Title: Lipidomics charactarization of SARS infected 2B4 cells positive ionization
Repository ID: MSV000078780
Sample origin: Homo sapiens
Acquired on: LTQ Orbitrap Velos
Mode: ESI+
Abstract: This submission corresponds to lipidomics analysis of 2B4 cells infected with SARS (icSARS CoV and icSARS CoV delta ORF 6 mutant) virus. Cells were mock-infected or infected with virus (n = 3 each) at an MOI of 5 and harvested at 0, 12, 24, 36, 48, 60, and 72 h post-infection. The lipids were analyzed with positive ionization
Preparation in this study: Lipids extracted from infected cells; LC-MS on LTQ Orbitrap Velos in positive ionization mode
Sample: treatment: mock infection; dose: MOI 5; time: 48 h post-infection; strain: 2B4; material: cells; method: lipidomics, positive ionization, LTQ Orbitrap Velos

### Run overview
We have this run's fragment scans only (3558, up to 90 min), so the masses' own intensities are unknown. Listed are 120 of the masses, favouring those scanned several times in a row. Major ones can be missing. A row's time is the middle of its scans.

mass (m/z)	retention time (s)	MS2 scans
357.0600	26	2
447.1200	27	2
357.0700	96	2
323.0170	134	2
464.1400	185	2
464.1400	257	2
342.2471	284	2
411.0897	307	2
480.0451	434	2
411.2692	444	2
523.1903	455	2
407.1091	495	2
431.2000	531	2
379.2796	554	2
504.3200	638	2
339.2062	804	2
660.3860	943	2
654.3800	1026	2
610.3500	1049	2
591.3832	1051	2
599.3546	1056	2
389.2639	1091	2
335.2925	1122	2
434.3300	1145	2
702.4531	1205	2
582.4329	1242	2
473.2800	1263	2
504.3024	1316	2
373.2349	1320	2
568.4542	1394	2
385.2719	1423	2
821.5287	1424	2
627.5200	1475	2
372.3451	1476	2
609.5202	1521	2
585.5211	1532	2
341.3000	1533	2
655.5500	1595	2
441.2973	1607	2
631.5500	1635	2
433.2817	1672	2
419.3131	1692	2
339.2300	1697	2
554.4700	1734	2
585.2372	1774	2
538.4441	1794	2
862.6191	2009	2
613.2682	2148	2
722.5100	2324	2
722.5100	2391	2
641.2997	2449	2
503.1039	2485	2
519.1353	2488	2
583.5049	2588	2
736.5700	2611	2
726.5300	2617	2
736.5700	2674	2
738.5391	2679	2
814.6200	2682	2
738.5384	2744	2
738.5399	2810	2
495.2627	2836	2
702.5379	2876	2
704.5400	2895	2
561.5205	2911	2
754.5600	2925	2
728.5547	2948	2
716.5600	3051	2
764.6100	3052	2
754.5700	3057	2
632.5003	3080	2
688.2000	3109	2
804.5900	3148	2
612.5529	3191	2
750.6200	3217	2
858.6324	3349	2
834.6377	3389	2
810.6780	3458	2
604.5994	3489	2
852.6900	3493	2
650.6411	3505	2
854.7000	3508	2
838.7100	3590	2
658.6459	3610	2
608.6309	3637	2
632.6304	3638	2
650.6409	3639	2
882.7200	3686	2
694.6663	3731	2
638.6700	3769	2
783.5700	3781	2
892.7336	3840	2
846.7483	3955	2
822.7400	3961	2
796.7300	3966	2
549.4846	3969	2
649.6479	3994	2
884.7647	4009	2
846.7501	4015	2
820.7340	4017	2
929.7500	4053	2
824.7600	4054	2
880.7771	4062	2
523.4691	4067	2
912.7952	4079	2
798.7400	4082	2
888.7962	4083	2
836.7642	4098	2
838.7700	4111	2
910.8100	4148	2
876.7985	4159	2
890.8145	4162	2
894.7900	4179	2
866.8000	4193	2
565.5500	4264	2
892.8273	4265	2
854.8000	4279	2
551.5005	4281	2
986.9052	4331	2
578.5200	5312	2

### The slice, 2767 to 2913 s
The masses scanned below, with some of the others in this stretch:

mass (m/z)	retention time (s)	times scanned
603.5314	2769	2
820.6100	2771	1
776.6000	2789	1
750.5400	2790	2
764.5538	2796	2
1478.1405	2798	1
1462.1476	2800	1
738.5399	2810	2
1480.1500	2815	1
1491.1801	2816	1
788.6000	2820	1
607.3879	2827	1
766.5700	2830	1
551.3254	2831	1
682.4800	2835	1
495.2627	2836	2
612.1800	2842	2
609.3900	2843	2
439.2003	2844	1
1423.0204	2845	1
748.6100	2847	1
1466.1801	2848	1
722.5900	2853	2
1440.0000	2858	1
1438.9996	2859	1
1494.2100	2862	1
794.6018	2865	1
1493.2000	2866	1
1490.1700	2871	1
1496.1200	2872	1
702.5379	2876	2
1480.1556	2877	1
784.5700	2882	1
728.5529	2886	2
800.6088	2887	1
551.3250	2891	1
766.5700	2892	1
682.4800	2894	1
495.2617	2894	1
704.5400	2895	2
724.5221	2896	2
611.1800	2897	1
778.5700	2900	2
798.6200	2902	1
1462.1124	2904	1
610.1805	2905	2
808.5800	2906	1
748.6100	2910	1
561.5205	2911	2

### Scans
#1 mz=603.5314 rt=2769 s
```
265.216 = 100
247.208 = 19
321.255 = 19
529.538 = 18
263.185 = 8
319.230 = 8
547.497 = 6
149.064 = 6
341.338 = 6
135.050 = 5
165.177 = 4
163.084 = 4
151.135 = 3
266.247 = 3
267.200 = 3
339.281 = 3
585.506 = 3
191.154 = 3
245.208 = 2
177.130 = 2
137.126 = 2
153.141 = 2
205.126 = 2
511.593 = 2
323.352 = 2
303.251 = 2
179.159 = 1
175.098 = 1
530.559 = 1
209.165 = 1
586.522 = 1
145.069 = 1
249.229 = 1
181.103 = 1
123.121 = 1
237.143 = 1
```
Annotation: Tentative composition C39H71O4+. Confidence 0.77.
Fragment ions:
  m/z 265.216 C17H29O2+

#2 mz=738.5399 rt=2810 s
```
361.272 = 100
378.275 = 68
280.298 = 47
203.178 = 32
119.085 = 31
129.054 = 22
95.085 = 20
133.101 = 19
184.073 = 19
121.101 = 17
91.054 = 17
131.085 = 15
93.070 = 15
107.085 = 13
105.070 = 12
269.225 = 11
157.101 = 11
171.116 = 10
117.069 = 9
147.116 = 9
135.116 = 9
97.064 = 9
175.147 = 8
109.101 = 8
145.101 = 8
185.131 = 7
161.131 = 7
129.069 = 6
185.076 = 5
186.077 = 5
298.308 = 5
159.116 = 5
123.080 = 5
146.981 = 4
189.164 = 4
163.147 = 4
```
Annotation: Ion formula C42H77NO7P+; adduct and structure open. Confidence 1.00. Class: Glycerophospholipids.
Fragment ions:
  m/z 378.275 C19H41NO4P+
  m/z 361.272 C23H37O3+
  m/z 298.308 C19H40NO+
  m/z 280.298 C19H38N+
  m/z 269.225 C20H29+
  m/z 203.178 C15H23+
  m/z 189.164 C14H21+
  m/z 185.131 C14H17+
  m/z 184.073 C5H15NO4P+
  m/z 175.147 C13H19+
  m/z 171.116 C13H15+
  m/z 163.147 C12H19+
  m/z 161.131 C12H17+
  m/z 159.116 C12H15+
  m/z 157.101 C12H13+
  m/z 147.116 C11H15+
  m/z 145.101 C11H13+
  m/z 135.116 C10H15+
  m/z 133.101 C10H13+
  m/z 131.085 C10H11+
  m/z 129.069 C10H9+
  m/z 129.054 C6H9O3+
  m/z 123.080 C8H11O+
  m/z 121.101 C9H13+
  m/z 119.085 C9H11+
  m/z 117.069 C9H9+
  m/z 109.101 C8H13+
  m/z 107.085 C8H11+
  m/z 105.070 C8H9+
  m/z 97.064 C6H9O+
  m/z 95.085 C7H11+
  m/z 93.070 C7H9+
  m/z 91.054 C7H7+

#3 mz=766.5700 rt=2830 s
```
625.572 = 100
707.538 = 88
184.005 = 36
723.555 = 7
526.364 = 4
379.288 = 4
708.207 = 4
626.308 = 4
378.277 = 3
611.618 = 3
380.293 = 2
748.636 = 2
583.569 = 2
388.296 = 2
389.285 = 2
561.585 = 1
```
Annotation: Tentative composition C44H81NO7P+. This scan alone may not settle the call.

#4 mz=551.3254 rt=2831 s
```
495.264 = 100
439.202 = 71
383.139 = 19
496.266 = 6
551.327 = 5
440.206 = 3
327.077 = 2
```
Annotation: Tentatively bis(2,4-ditert-butylphenyl) phenyl phosphate, CC(C)(C)c1ccc(OP(=O)(Oc2ccccc2)Oc2ccc(C(C)(C)C)cc2C(C)(C)C)c(C(C)(C)C)c1 or a related isomer (C34H47O4P, [M+H]+). Confidence 0.52. Class: Organic phosphoric acids and derivatives.
Ranked candidates for C34H47O4P [M+H]+:
  bis(2,4-ditert-butylphenyl) phenyl phosphate, CC(C)(C)c1ccc(OP(=O)(Oc2ccccc2)Oc2ccc(C(C)(C)C)cc2C(C)(C)C)c(C(C)(C)C)c1 (34%)
  not listed (66%)
Fragment ions:
  m/z 551.327 C34H48O4P+ (precursor)
  m/z 495.264 C30H40O4P+ (C4H8 lost)
  m/z 439.202 C26H32O4P+
  m/z 383.139 C22H24O4P+

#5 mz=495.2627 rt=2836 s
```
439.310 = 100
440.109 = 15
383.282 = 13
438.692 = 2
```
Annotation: Ion formula C30H40O4P+; adduct and structure open. This scan alone may not settle the call. Much of the strong signal is not assigned to this ion.

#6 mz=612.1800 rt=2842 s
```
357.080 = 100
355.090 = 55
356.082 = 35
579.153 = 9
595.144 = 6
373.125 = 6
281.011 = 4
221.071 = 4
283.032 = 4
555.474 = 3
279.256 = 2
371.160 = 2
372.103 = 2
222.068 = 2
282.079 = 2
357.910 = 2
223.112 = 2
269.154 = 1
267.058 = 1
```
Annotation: Reads as siloxane background ion. This scan alone may not settle the call. Confidence 0.93.

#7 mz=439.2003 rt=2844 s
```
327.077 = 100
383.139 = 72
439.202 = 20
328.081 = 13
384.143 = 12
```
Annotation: C26H32O4P+; most likely C26H31O4P as [M+H]+. No structure assigned. Confidence 0.78.
Fragment ions:
  m/z 439.202 C26H32O4P+ (precursor)
  m/z 383.139 C22H24O4P+ (C4H8 lost)
  m/z 327.077 C18H16O4P+

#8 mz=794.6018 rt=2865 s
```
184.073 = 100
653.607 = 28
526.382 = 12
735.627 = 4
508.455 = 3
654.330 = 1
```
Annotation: [M+H]+ of PC O-38:5, C46H84NO7P (rule-based lipid annotation).
Fragment ions:
  m/z 526.382 C26H57NO7P+

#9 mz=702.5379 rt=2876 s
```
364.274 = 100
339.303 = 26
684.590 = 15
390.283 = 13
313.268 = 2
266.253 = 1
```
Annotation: Tentative composition C39H77NO7P+. Confidence 0.62.
Fragment ions:
  m/z 339.303 C25H39+

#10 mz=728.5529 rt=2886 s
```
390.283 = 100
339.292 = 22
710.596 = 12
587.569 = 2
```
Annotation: Ion formula C41H79NO7P+; adduct and structure open.

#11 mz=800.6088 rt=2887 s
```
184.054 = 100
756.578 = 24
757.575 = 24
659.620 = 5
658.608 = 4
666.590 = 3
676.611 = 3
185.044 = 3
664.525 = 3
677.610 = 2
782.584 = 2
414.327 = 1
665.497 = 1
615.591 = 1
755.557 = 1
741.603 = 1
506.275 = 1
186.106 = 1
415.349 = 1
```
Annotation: Tentative composition C45H87NO8P+. This scan alone may not settle the call.

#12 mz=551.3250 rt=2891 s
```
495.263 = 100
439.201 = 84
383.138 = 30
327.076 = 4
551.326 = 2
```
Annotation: Tentatively bis(2,4-ditert-butylphenyl) phenyl phosphate, CC(C)(C)c1ccc(OP(=O)(Oc2ccccc2)Oc2ccc(C(C)(C)C)cc2C(C)(C)C)c(C(C)(C)C)c1 or a related isomer (C34H47O4P, [M+H]+). Confidence 0.52. Class: Organic phosphoric acids and derivatives.
Ranked candidates for C34H47O4P [M+H]+:
  bis(2,4-ditert-butylphenyl) phenyl phosphate, CC(C)(C)c1ccc(OP(=O)(Oc2ccccc2)Oc2ccc(C(C)(C)C)cc2C(C)(C)C)c(C(C)(C)C)c1 (34%)
  not listed (66%)
Fragment ions:
  m/z 551.326 C34H48O4P+ (precursor)
  m/z 495.263 C30H40O4P+ (C4H8 lost)
  m/z 439.201 C26H32O4P+
  m/z 383.138 C22H24O4P+
  m/z 327.076 C18H16O4P+

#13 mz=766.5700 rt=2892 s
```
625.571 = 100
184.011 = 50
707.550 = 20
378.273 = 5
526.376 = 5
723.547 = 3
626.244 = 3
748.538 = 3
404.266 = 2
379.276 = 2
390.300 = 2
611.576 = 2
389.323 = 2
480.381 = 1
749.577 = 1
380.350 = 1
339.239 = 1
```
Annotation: Tentative composition C44H81NO7P+.

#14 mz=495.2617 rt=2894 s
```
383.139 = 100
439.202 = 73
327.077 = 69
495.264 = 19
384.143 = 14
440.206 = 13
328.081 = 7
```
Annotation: Ion formula C30H40O4P+; adduct and structure open. Confidence 1.00. Class: Organic phosphoric acids and derivatives.
Fragment ions:
  m/z 495.264 C30H40O4P+ (precursor)
  m/z 439.202 C26H32O4P+ (C4H8 lost)
  m/z 383.139 C22H24O4P+
  m/z 327.077 C18H16O4P+

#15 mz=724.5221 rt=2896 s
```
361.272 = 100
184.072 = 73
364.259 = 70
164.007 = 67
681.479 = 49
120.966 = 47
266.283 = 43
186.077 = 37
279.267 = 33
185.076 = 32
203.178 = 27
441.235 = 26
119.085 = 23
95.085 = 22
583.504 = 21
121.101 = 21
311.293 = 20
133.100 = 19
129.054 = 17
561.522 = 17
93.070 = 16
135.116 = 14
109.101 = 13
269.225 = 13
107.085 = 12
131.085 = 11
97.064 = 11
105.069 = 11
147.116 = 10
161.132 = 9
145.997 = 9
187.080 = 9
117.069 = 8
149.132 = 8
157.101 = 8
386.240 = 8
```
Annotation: Tentative composition C41H75NO7P+. Confidence 0.87. Class: Glycerophospholipids.
Fragment ions:
  m/z 583.504 C39H67O3+
  m/z 561.522 C37H69O3+
  m/z 364.259 C18H39NO4P+
  m/z 361.272 C23H37O3+
  m/z 311.293 C20H39O2+
  m/z 279.267 C19H35O+
  m/z 269.225 C20H29+
  m/z 266.283 C18H36N+
  m/z 203.178 C15H23+
  m/z 184.072 C5H15NO4P+
  m/z 161.132 C12H17+
  m/z 157.101 C12H13+
  m/z 149.132 C11H17+
  m/z 147.116 C11H15+
  m/z 135.116 C10H15+
  m/z 133.100 C10H13+
  m/z 131.085 C10H11+
  m/z 129.054 C6H9O3+
  m/z 121.101 C9H13+
  m/z 119.085 C9H11+
  m/z 117.069 C9H9+
  m/z 109.101 C8H13+
  m/z 107.085 C8H11+
  m/z 105.069 C8H9+
  m/z 97.064 C6H9O+
  m/z 95.085 C7H11+
  m/z 93.070 C7H9+

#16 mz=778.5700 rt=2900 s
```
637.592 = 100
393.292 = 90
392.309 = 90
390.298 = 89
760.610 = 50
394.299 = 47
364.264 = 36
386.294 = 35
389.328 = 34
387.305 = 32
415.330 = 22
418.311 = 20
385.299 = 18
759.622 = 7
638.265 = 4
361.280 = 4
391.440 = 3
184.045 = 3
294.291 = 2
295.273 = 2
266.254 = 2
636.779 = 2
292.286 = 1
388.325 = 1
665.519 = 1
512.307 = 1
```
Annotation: Tentative composition C45H81NO7P+.

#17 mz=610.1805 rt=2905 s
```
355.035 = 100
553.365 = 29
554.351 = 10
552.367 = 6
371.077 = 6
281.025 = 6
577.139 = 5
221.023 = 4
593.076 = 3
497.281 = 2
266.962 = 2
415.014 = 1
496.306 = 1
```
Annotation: Reads as siloxane background ion. This scan alone may not settle the call. Confidence 0.93.

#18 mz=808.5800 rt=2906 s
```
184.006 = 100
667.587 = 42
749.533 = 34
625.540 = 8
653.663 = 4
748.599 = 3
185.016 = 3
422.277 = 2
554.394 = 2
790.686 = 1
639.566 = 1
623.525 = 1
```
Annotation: Tentative composition C46H83NO8P+. Confidence 0.64.
Fragment ions:
  m/z 749.533 C43H76NO7P+•
  m/z 667.587 C44H77NO3+•

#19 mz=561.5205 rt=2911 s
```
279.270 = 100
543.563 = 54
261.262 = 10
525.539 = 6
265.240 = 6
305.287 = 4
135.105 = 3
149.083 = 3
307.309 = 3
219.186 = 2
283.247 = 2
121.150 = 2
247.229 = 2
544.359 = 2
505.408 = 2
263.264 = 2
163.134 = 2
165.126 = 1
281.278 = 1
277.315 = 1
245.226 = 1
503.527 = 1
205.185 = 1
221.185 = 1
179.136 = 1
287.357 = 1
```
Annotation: Tentative composition C37H69O3+. This scan alone may not settle the call.

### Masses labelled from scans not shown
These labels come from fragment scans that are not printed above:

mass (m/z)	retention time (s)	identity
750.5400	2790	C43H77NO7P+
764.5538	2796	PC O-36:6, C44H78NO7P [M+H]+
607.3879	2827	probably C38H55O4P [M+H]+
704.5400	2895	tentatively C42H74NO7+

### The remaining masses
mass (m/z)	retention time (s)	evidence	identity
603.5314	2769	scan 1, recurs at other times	tentatively C39H71O4+ (perhaps background, or a peak's tail)
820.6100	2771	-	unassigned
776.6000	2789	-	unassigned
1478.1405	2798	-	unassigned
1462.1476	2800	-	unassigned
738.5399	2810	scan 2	C42H77NO7P+
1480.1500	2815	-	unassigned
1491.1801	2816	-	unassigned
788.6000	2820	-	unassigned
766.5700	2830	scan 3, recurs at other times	tentatively C44H81NO7P+ (perhaps background, or a peak's tail)
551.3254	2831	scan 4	tentatively bis(2,4-ditert-butylphenyl) phenyl phosphate or an isomer, C34H47O4P [M+H]+, usually a lab contaminant
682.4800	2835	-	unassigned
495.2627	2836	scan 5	probably C30H40O4P+ (the spectrum may be mixed)
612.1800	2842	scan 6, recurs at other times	probably a siloxane background ion (perhaps background, or a peak's tail)
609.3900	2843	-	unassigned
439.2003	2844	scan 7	probably C26H31O4P [M+H]+
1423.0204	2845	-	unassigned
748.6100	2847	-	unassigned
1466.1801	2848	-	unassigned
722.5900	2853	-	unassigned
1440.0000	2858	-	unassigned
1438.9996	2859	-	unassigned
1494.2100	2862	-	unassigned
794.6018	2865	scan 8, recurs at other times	PC O-38:5, C46H84NO7P [M+H]+ (perhaps background, or a peak's tail)
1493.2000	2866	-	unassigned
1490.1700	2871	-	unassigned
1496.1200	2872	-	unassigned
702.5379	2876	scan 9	tentatively C39H77NO7P+
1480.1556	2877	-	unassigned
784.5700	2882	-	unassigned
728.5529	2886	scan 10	probably C41H79NO7P+
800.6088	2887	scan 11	tentatively C45H87NO8P+
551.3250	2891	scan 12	tentatively bis(2,4-ditert-butylphenyl) phenyl phosphate or an isomer, C34H47O4P [M+H]+, usually a lab contaminant
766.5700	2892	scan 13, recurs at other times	tentatively C44H81NO7P+ (perhaps background, or a peak's tail)
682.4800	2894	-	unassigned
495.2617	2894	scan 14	C30H40O4P+
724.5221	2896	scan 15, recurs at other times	tentatively C41H75NO7P+ (perhaps background, or a peak's tail)
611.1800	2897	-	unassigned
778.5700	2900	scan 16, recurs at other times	tentatively C45H81NO7P+ (perhaps background, or a peak's tail)
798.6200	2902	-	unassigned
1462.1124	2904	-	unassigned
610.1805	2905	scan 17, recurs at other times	probably a siloxane background ion (perhaps background, or a peak's tail)
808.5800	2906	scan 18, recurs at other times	tentatively C46H83NO8P+ (perhaps background, or a peak's tail)
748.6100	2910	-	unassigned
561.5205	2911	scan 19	tentatively C37H69O3+